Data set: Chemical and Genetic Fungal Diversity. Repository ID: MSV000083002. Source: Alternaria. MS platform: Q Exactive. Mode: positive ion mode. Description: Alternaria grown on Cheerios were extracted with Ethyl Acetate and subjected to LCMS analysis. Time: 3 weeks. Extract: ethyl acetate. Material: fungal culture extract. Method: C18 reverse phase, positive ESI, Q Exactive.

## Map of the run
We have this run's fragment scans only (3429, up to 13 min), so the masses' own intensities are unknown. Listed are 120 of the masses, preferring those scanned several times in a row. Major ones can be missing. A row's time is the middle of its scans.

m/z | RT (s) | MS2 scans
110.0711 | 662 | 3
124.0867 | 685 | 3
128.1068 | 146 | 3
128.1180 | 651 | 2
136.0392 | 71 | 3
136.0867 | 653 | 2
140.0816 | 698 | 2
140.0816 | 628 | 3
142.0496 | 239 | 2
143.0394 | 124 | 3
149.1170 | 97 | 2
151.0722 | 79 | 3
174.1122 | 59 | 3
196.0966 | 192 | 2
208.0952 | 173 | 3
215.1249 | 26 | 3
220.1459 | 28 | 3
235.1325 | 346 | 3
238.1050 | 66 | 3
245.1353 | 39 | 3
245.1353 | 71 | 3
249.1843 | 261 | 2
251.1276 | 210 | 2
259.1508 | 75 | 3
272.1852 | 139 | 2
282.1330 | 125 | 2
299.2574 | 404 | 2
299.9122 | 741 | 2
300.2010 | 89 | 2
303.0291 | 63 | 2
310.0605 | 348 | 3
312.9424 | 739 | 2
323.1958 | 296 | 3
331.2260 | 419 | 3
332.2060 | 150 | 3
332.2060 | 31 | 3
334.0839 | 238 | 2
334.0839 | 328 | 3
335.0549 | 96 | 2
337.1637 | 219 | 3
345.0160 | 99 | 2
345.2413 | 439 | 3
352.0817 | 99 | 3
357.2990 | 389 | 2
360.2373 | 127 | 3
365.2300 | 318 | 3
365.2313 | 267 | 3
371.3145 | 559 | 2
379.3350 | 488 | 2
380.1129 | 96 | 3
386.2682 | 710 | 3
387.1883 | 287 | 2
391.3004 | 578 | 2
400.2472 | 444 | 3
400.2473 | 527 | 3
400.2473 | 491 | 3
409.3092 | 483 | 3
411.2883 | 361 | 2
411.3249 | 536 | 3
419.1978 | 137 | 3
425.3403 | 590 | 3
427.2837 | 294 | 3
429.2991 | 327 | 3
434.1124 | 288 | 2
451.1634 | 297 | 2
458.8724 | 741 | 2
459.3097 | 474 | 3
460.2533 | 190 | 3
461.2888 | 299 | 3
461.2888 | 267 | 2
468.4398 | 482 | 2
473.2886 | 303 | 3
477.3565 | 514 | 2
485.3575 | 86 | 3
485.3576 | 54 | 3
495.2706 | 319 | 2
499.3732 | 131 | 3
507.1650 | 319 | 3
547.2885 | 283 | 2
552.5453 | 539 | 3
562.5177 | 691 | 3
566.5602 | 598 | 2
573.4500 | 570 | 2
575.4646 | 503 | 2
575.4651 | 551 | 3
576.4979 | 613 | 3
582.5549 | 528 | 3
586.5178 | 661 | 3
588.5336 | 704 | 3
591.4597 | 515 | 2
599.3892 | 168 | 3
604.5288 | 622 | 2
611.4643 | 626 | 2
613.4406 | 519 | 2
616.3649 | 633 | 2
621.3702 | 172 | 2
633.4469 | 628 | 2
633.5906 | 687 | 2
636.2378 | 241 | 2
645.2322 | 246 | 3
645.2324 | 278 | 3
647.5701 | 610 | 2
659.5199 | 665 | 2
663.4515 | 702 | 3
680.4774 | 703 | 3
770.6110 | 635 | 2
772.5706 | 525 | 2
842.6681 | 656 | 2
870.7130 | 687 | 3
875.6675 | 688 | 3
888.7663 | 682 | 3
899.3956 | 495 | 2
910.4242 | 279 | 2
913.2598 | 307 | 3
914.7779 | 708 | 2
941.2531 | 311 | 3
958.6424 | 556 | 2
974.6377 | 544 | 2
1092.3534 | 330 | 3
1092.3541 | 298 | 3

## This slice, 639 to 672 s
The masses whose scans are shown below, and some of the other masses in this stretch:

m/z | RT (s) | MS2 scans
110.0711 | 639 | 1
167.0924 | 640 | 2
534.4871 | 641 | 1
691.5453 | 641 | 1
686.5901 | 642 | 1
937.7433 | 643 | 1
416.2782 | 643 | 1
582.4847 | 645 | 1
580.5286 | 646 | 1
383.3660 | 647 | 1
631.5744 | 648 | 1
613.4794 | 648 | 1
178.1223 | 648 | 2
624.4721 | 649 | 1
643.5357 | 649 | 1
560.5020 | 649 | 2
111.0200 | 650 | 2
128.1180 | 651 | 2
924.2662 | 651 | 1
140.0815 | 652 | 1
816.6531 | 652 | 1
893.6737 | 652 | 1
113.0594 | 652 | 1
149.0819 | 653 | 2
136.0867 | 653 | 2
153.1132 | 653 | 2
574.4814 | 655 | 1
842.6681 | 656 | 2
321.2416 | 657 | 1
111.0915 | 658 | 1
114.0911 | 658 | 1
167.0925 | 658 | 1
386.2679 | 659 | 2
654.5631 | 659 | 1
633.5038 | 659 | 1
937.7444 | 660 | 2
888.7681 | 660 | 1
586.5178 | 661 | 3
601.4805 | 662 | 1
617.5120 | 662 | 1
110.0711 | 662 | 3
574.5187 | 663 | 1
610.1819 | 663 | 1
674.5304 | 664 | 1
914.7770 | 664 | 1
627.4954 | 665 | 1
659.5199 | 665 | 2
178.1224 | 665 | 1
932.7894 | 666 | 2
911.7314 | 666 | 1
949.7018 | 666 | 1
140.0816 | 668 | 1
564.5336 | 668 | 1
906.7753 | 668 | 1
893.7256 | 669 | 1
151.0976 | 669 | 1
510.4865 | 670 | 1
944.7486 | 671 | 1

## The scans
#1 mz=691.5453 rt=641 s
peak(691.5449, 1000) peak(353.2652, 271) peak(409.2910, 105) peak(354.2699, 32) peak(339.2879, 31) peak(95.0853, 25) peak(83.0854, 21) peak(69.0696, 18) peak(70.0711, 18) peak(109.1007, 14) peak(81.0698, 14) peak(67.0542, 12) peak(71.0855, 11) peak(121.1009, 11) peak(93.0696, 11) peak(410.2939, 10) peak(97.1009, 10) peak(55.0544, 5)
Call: C40H76NaO7+; most likely C40H76O7 as [M+Na]+. No structure assigned. Another ion of the same compound would help confirm this. Confidence 0.71.
Assigned peaks: 691.5449 = C40H76NaO7+ (precursor); 409.2910 = C22H42NaO5+; 353.2652 = C19H38NaO4+; 339.2879 = C21H39O3+; 109.1007 = C8H13+; 95.0853 = C7H11+; 83.0854 = C6H11+; 81.0698 = C6H9+; 71.0855 = C5H11+; 69.0696 = C5H9+; 67.0542 = C5H7+

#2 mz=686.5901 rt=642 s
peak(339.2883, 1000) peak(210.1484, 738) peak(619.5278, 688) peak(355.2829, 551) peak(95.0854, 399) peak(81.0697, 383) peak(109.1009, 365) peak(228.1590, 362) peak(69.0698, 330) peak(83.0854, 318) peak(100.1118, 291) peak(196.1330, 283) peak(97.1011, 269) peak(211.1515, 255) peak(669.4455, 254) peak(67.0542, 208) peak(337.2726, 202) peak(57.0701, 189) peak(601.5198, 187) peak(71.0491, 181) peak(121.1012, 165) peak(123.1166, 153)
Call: Elutes with scan 1, and the two masses fit one molecule, C40H76O7, as [M+Na]+ there and [M+NH4]+ here. The ion is then C40H80NO7+.
Assigned peaks: 619.5278 = C39H71O5+; 601.5198 = C39H69O4+; 355.2829 = C21H39O4+; 339.2883 = C21H39O3+; 337.2726 = C21H37O3+; 228.1590 = C12H22NO3+; 210.1484 = C12H20NO2+; 196.1330 = C11H18NO2+; 123.1166 = C9H15+; 109.1009 = C8H13+; 97.1011 = C7H13+; 95.0854 = C7H11+; 83.0854 = C6H11+; 81.0697 = C6H9+; 71.0491 = C4H7O+; 69.0698 = C5H9+; 67.0542 = C5H7+; 57.0701 = C4H9+

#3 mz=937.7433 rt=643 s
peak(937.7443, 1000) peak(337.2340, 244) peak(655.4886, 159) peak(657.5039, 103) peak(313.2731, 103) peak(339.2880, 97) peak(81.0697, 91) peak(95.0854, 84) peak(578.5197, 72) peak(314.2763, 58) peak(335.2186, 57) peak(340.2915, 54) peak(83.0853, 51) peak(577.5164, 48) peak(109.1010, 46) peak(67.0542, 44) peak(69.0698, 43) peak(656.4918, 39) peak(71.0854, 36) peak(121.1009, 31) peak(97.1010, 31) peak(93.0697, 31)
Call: Ion formula probably C57H102NaO8+.
Assigned peaks: 937.7443 = C57H102NaO8+ (precursor); 657.5039 = C39H70NaO6+; 655.4886 = C39H68NaO6+; 339.2880 = C21H39O3+; 337.2340 = C18H34NaO4+; 335.2186 = C18H32NaO4+; 313.2731 = C19H37O3+; 109.1010 = C8H13+; 97.1010 = C7H13+; 95.0854 = C7H11+; 93.0697 = C7H9+; 83.0853 = C6H11+; 81.0697 = C6H9+; 71.0854 = C5H11+; 69.0698 = C5H9+; 67.0542 = C5H7+

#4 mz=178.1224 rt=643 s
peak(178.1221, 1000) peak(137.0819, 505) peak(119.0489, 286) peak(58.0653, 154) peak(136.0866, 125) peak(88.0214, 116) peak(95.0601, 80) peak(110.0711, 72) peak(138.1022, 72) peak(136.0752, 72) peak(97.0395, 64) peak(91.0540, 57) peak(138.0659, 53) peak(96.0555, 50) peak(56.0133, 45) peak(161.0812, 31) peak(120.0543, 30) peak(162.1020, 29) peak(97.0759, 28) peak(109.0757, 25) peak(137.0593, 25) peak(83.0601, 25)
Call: Ion formula C11H16NO+; adduct and structure open.

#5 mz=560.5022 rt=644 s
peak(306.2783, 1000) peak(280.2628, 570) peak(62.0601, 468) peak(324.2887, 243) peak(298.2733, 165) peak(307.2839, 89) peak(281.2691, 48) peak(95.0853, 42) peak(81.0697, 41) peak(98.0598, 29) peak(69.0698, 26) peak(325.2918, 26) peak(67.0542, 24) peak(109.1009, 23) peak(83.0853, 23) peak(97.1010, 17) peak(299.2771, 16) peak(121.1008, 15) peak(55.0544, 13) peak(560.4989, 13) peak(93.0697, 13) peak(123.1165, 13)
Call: Ion formula probably C36H66NO3+. Confidence 0.59.
Assigned peaks: 560.4989 = C36H66NO3+ (precursor); 324.2887 = C20H38NO2+; 306.2783 = C20H36NO+; 298.2733 = C18H36NO2+; 280.2628 = C18H34NO+; 95.0853 = C7H11+; 81.0697 = C6H9+; 62.0601 = C2H8NO+

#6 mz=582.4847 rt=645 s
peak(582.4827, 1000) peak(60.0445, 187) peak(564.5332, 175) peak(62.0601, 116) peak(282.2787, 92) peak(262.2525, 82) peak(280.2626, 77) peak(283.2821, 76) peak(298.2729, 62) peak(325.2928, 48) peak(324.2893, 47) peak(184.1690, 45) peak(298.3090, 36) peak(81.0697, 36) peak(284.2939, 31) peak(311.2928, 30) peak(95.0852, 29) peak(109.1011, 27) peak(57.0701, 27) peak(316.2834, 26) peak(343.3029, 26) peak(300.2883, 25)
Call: Fragments with one fitting formula: 109.1011 C8H13+, 95.0852 C7H11+, 81.0697 C6H9+, 62.0601 C2H8NO+, 60.0445 C2H6NO+, 57.0701 C4H9+.

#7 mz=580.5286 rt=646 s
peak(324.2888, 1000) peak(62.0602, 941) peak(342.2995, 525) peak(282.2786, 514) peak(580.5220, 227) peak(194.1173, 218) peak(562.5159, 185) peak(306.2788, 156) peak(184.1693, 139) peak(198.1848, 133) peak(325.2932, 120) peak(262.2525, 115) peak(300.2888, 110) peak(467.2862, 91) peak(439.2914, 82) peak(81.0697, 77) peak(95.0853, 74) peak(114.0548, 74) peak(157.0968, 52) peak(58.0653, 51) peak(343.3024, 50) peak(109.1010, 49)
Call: Tentatively the lipid NAE 34:2;O2 (C36H69NO4, [M+H]+). Confidence 0.55.
Assigned peaks: 580.5220 = C36H70NO4+ (precursor); 342.2995 = C20H40NO3+; 324.2888 = C20H38NO2+; 306.2788 = C20H36NO+; 300.2888 = C18H38NO2+; 282.2786 = C18H36NO+; 262.2525 = C18H32N+; 198.1848 = C12H24NO+; 194.1173 = C11H16NO2+; 184.1693 = C11H22NO+; 114.0548 = C5H8NO2+; 109.1010 = C8H13+; 95.0853 = C7H11+; 81.0697 = C6H9+; 62.0602 = C2H8NO+; 58.0653 = C3H8N+

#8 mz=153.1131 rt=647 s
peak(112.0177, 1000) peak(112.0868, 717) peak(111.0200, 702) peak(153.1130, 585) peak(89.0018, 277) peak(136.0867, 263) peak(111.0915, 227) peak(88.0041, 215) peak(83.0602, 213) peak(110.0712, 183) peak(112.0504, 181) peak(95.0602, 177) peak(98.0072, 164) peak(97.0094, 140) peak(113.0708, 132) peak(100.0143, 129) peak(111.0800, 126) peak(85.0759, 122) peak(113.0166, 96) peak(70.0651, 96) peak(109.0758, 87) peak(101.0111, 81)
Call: Ion formula C7H13N4+; adduct and structure open.

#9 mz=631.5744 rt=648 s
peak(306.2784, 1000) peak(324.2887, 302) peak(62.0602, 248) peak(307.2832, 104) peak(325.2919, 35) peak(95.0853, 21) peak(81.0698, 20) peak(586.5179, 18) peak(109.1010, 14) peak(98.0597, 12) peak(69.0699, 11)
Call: Formula candidates: C40H75N2O3+ 0.41. Fragments with one fitting formula: 62.0602 C2H8NO+.

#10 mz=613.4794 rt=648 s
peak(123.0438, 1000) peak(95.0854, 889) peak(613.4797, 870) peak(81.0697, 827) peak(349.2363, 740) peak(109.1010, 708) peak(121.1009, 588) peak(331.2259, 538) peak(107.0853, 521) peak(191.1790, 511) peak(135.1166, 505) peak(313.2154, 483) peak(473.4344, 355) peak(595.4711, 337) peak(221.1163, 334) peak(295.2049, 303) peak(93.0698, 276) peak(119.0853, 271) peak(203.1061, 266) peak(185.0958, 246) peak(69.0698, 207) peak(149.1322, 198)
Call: Ion formula probably C37H66NaO5+. Another ion of the same compound would help confirm this. Confidence 0.89.
Assigned peaks: 613.4797 = C37H66NaO5+ (precursor); 473.4344 = C32H57O2+; 349.2363 = C21H33O4+; 331.2259 = C21H31O3+; 313.2154 = C21H29O2+; 295.2049 = C21H27O+; 221.1163 = C13H17O3+; 203.1061 = C13H15O2+; 191.1790 = C14H23+; 185.0958 = C13H13O+; 149.1322 = C11H17+; 135.1166 = C10H15+; 123.0438 = C7H7O2+; 119.0853 = C9H11+; 109.1010 = C8H13+; 107.0853 = C8H11+; 95.0854 = C7H11+; 93.0698 = C7H9+; 81.0697 = C6H9+; 69.0698 = C5H9+

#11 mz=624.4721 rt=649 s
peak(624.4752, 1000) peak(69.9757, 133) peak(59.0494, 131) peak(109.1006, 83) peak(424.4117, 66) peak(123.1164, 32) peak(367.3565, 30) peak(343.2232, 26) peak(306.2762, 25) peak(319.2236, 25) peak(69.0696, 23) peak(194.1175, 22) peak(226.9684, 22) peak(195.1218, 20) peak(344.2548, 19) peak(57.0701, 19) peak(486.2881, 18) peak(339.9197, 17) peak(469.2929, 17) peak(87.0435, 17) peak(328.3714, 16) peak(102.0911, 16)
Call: Fragments with one fitting formula: 123.1164 C9H15+, 109.1006 C8H13+, 102.0911 C5H12NO+, 87.0435 C4H7O2+, 69.0696 C5H9+, 59.0494 C3H7O+, 57.0701 C4H9+.

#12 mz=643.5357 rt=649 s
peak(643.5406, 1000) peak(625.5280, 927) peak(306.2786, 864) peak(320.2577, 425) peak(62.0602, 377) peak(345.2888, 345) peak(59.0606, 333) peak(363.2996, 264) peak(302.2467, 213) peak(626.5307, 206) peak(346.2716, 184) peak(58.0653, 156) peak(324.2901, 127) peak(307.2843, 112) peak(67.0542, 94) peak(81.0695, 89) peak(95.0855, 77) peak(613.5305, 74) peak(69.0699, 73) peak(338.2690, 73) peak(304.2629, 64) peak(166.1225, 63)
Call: Fragments with one fitting formula: 166.1225 C10H16NO+, 95.0855 C7H11+, 81.0695 C6H9+, 69.0699 C5H9+, 67.0542 C5H7+, 62.0602 C2H8NO+, 59.0606 C2H7N2+, 58.0653 C3H8N+.

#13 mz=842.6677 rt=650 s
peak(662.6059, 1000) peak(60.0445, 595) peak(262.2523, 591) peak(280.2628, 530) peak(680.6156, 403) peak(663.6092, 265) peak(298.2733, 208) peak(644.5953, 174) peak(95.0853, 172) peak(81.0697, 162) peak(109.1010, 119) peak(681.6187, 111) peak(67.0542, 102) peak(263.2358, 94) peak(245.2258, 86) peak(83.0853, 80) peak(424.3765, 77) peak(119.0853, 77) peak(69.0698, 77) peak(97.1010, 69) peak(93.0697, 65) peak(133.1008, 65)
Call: Tentatively the lipid HexCer 42:2;O4 (C48H91NO10, [M+H]+). Confidence 0.69.
Assigned peaks: 680.6156 = C42H82NO5+; 662.6059 = C42H80NO4+; 644.5953 = C42H78NO3+; 424.3765 = C26H50NO3+; 298.2733 = C18H36NO2+; 280.2628 = C18H34NO+; 263.2358 = C18H31O+; 262.2523 = C18H32N+; 245.2258 = C18H29+; 133.1008 = C10H13+; 119.0853 = C9H11+; 109.1010 = C8H13+; 97.1010 = C7H13+; 95.0853 = C7H11+; 93.0697 = C7H9+; 83.0853 = C6H11+; 81.0697 = C6H9+; 69.0698 = C5H9+; 67.0542 = C5H7+; 60.0445 = C2H6NO+

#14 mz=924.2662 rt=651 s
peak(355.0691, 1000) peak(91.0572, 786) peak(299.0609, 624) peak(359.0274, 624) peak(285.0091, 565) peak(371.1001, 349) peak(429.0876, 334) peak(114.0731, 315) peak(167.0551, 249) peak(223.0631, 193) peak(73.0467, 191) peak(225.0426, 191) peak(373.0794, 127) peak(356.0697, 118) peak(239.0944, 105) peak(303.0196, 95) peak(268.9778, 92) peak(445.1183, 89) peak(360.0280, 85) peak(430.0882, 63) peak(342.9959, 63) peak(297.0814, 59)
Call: Reads as siloxane background ion. Confidence 0.95.

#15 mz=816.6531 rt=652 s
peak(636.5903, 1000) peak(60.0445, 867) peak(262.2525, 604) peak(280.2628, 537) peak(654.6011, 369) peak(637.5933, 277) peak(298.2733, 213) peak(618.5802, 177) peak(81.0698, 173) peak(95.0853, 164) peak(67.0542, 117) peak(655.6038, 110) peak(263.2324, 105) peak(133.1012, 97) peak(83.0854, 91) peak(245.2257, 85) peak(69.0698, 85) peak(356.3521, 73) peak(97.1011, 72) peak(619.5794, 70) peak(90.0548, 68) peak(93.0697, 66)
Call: Tentatively the lipid HexCer 40:1;O4 (C46H89NO10, [M+H]+). Confidence 0.66.
Assigned peaks: 654.6011 = C40H80NO5+; 636.5903 = C40H78NO4+; 619.5794 = C44H75O+; 618.5802 = C40H76NO3+; 356.3521 = C22H46NO2+; 298.2733 = C18H36NO2+; 280.2628 = C18H34NO+; 262.2525 = C18H32N+; 245.2257 = C18H29+; 133.1012 = C10H13+; 97.1011 = C7H13+; 95.0853 = C7H11+; 93.0697 = C7H9+; 90.0548 = C3H8NO2+; 83.0854 = C6H11+; 81.0698 = C6H9+; 69.0698 = C5H9+; 67.0542 = C5H7+; 60.0445 = C2H6NO+

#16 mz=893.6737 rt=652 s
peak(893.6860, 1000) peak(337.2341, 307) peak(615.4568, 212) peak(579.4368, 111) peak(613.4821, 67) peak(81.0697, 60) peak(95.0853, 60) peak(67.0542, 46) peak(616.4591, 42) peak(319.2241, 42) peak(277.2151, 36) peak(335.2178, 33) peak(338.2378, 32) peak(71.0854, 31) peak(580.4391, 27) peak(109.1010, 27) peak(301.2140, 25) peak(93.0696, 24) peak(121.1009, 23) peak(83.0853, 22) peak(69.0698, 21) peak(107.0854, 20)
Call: Fragments with one fitting formula: 109.1010 C8H13+, 107.0854 C8H11+, 95.0853 C7H11+, 93.0696 C7H9+, 83.0853 C6H11+, 81.0697 C6H9+, 71.0854 C5H11+, 69.0698 C5H9+, 67.0542 C5H7+.

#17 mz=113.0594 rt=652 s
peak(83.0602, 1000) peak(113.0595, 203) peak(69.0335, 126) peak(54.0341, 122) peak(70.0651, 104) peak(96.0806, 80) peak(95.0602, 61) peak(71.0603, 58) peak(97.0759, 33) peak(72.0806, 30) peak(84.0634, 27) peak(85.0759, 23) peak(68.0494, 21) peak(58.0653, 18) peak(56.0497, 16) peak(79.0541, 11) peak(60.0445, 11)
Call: Fragments with one fitting formula: 83.0602 C4H7N2+, 71.0603 C3H7N2+, 69.0335 C4H5O+, 54.0341 C3H4N+.

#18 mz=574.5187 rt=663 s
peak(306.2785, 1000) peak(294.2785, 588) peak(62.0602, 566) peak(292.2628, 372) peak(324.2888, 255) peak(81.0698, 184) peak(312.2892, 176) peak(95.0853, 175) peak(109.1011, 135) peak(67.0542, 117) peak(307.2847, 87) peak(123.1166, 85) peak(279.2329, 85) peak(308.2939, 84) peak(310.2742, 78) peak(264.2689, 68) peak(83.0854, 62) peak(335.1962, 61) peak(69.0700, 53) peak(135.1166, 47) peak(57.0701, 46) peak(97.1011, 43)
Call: C37H68NO3+; most likely C37H67NO3 as [M+H]+. No structure assigned. Confidence 0.71.
Assigned peaks: 324.2888 = C20H38NO2+; 312.2892 = C19H38NO2+; 310.2742 = C19H36NO2+; 308.2939 = C20H38NO+; 306.2785 = C20H36NO+; 294.2785 = C19H36NO+; 292.2628 = C19H34NO+; 264.2689 = C18H34N+; 135.1166 = C10H15+; 123.1166 = C9H15+; 109.1011 = C8H13+; 97.1011 = C7H13+; 95.0853 = C7H11+; 83.0854 = C6H11+; 81.0698 = C6H9+; 69.0700 = C5H9+; 67.0542 = C5H7+; 62.0602 = C2H8NO+; 57.0701 = C4H9+

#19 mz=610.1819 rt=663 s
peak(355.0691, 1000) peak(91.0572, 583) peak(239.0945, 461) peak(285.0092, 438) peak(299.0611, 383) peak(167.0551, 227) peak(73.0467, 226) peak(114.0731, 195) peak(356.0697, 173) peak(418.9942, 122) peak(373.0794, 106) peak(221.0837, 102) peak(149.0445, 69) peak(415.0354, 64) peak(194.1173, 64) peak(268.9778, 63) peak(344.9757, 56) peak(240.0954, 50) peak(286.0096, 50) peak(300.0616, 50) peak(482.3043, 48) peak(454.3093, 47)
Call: Reads as siloxane background ion. Confidence 0.95.

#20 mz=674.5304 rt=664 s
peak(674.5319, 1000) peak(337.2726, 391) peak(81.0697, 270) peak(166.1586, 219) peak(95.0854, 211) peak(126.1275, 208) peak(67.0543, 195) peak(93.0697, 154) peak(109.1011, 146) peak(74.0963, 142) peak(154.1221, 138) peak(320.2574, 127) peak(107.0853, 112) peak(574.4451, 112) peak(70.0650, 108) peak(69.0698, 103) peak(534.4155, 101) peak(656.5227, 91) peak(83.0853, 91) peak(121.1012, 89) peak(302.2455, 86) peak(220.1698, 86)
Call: Fragments with one fitting formula: 166.1586 C11H20N+, 154.1221 C9H16NO+, 126.1275 C8H16N+, 109.1011 C8H13+, 107.0853 C8H11+, 95.0854 C7H11+, 93.0697 C7H9+, 83.0853 C6H11+, 81.0697 C6H9+, 74.0963 C4H12N+, 70.0650 C4H8N+, 69.0698 C5H9+, 67.0543 C5H7+.

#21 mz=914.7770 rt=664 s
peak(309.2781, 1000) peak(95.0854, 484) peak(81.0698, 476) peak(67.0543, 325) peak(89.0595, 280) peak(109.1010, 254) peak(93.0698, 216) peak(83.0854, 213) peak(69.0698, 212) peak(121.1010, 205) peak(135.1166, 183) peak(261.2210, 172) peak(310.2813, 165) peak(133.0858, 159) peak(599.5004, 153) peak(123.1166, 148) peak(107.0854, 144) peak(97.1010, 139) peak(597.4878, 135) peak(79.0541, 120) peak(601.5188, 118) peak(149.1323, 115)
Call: C57H104NO7+; most likely C57H100O7 as [M+NH4]+. No structure assigned. Confidence 0.92.
Assigned peaks: 601.5188 = C39H69O4+; 599.5004 = C39H67O4+; 597.4878 = C39H65O4+; 309.2781 = C20H37O2+; 261.2210 = C18H29O+; 149.1323 = C11H17+; 135.1166 = C10H15+; 123.1166 = C9H15+; 109.1010 = C8H13+; 107.0854 = C8H11+; 97.1010 = C7H13+; 95.0854 = C7H11+; 93.0698 = C7H9+; 83.0854 = C6H11+; 81.0698 = C6H9+; 79.0541 = C6H7+; 69.0698 = C5H9+; 67.0543 = C5H7+

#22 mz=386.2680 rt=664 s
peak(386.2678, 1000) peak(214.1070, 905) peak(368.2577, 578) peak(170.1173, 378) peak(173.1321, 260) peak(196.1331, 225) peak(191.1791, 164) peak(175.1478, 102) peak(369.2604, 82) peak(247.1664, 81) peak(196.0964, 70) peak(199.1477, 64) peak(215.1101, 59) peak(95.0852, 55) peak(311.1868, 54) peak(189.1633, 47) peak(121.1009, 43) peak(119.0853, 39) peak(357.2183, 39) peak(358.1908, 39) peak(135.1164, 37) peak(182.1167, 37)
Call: C24H36NO3+; most likely C24H35NO3 as [M+H]+. No structure assigned. Confidence 0.91.
Assigned peaks: 386.2678 = C24H36NO3+ (precursor); 368.2577 = C24H34NO2+ loss of H2O; 199.1477 = C15H19+; 196.1331 = C11H18NO2+; 196.0964 = C10H14NO3+; 191.1791 = C14H23+; 189.1633 = C14H21+; 182.1167 = C10H16NO2+; 175.1478 = C13H19+; 173.1321 = C13H17+; 170.1173 = C9H16NO2+; 135.1164 = C10H15+; 119.0853 = C9H11+; 95.0852 = C7H11+

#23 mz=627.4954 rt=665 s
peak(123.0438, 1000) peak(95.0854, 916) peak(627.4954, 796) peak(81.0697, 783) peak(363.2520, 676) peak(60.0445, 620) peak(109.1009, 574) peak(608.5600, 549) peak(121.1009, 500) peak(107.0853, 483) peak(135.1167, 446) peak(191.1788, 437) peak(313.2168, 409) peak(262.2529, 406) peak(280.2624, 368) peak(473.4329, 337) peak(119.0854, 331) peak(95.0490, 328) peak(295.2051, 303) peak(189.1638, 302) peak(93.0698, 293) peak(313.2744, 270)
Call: Fragments with one fitting formula: 135.1167 C10H15+, 123.0438 C7H7O2+, 119.0854 C9H11+, 109.1009 C8H13+, 107.0853 C8H11+, 95.0854 C7H11+, 95.0490 C6H7O+, 93.0698 C7H9+, 81.0697 C6H9+, 60.0445 C2H6NO+.

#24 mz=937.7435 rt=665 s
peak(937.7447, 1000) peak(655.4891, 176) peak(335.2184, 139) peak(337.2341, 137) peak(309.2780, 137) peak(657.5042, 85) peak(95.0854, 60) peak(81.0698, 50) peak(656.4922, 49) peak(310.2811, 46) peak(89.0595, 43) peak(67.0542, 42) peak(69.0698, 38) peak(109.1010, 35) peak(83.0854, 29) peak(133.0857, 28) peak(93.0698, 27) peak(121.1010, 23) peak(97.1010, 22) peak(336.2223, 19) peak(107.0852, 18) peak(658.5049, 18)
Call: Ion formula probably C57H102NaO8+.
Assigned peaks: 937.7447 = C57H102NaO8+ (precursor); 657.5042 = C39H70NaO6+; 655.4891 = C39H68NaO6+; 337.2341 = C18H34NaO4+; 335.2184 = C18H32NaO4+; 309.2780 = C20H37O2+; 109.1010 = C8H13+; 107.0852 = C8H11+; 97.1010 = C7H13+; 95.0854 = C7H11+; 93.0698 = C7H9+; 83.0854 = C6H11+; 81.0698 = C6H9+; 69.0698 = C5H9+; 67.0542 = C5H7+

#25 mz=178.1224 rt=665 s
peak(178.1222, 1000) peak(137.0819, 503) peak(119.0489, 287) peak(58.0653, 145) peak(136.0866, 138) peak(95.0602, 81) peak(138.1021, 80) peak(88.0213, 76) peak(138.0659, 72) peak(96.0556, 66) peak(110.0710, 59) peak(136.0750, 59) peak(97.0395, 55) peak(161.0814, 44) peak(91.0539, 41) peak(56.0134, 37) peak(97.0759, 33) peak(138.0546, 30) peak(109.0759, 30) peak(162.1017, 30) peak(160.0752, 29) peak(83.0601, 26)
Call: Ion formula C11H16NO+; adduct and structure open.

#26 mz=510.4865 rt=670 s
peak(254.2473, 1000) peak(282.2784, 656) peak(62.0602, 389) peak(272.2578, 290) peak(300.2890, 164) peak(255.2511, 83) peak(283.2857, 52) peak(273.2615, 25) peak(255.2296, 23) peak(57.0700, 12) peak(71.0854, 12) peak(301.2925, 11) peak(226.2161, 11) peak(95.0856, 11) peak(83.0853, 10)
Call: C32H64NO3+; most likely C32H63NO3 as [M+H]+. No structure assigned. Confidence 0.96.
Chance of each structure for C32H63NO3 [M+H]+: 2-(hexadecanoylamino)ethyl tetradecanoate, CCCCCCCCCCCCCCCC(=O)NCCOC(=O)CCCCCCCCCCCCC (19%); CCCCCCCCCCCCCCCC(=O)OCCNC(=O)CCCCCCCCCCCCC (in silico) (8%); N-(2-hydroxyethyl)-N-tetradecanoylhexadecanamide, CCCCCCCCCCCCCCCC(=O)N(CCO)C(=O)CCCCCCCCCCCCC (4%); not listed (69%)
Assigned peaks: 300.2890 = C18H38NO2+; 282.2784 = C18H36NO+; 272.2578 = C16H34NO2+; 254.2473 = C16H32NO+; 62.0602 = C2H8NO+

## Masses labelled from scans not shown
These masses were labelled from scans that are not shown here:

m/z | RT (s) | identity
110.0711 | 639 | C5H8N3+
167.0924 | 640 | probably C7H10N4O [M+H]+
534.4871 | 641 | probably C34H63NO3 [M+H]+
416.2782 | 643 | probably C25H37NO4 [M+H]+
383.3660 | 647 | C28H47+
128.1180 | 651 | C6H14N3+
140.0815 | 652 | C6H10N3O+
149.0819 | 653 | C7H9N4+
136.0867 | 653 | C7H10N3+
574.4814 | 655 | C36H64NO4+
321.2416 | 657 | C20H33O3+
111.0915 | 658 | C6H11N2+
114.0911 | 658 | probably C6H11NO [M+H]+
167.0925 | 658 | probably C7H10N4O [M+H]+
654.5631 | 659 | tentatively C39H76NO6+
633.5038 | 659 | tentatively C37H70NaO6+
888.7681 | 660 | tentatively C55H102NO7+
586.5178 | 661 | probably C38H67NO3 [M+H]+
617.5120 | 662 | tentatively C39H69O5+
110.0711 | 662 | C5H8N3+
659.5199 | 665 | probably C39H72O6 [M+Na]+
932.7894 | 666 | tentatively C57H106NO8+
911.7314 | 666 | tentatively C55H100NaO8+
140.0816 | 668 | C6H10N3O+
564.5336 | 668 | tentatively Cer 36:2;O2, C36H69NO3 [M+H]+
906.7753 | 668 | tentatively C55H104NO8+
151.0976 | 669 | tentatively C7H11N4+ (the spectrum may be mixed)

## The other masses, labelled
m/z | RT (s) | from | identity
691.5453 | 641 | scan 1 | probably C40H76O7 [M+Na]+
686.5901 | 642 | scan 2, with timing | probably [M+NH4]+ of the molecule that gives 691.5453 (C40H76O7)
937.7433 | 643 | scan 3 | tentatively C57H102NaO8+
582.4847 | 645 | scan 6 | unknown
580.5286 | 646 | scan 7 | tentatively NAE 34:2;O2, C36H69NO4 [M+H]+
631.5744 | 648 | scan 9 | unknown
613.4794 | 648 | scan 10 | tentatively C37H66NaO5+
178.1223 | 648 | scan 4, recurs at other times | probably C11H16NO+ (perhaps background, or a peak's tail)
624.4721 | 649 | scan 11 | unknown
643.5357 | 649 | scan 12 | unknown
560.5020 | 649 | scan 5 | tentatively C36H66NO3+
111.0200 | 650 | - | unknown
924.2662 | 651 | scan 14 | probably a siloxane background ion
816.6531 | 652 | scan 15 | tentatively HexCer 40:1;O4, C46H89NO10 [M+H]+
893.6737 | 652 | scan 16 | unknown
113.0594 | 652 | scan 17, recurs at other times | unknown (perhaps background, or a peak's tail)
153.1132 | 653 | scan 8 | probably C7H13N4+
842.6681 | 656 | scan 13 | tentatively HexCer 42:2;O4, C48H91NO10 [M+H]+
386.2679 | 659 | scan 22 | probably C24H35NO3 [M+H]+
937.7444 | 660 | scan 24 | tentatively C57H102NaO8+
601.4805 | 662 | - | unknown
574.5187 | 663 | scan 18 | probably C37H67NO3 [M+H]+
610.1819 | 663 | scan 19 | probably a siloxane background ion
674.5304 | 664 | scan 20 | unknown
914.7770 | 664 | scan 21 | probably C57H100O7 [M+NH4]+
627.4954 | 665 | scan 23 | unknown
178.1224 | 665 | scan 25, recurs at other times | probably C11H16NO+ (perhaps background, or a peak's tail)
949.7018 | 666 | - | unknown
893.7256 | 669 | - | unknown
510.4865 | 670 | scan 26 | probably C32H63NO3 [M+H]+
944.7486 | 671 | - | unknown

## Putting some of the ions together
- At 641 s, 2 masses probably come from one molecule, C40H76O7: 691.5453 [M+Na]+ and 686.5901 [M+NH4]+.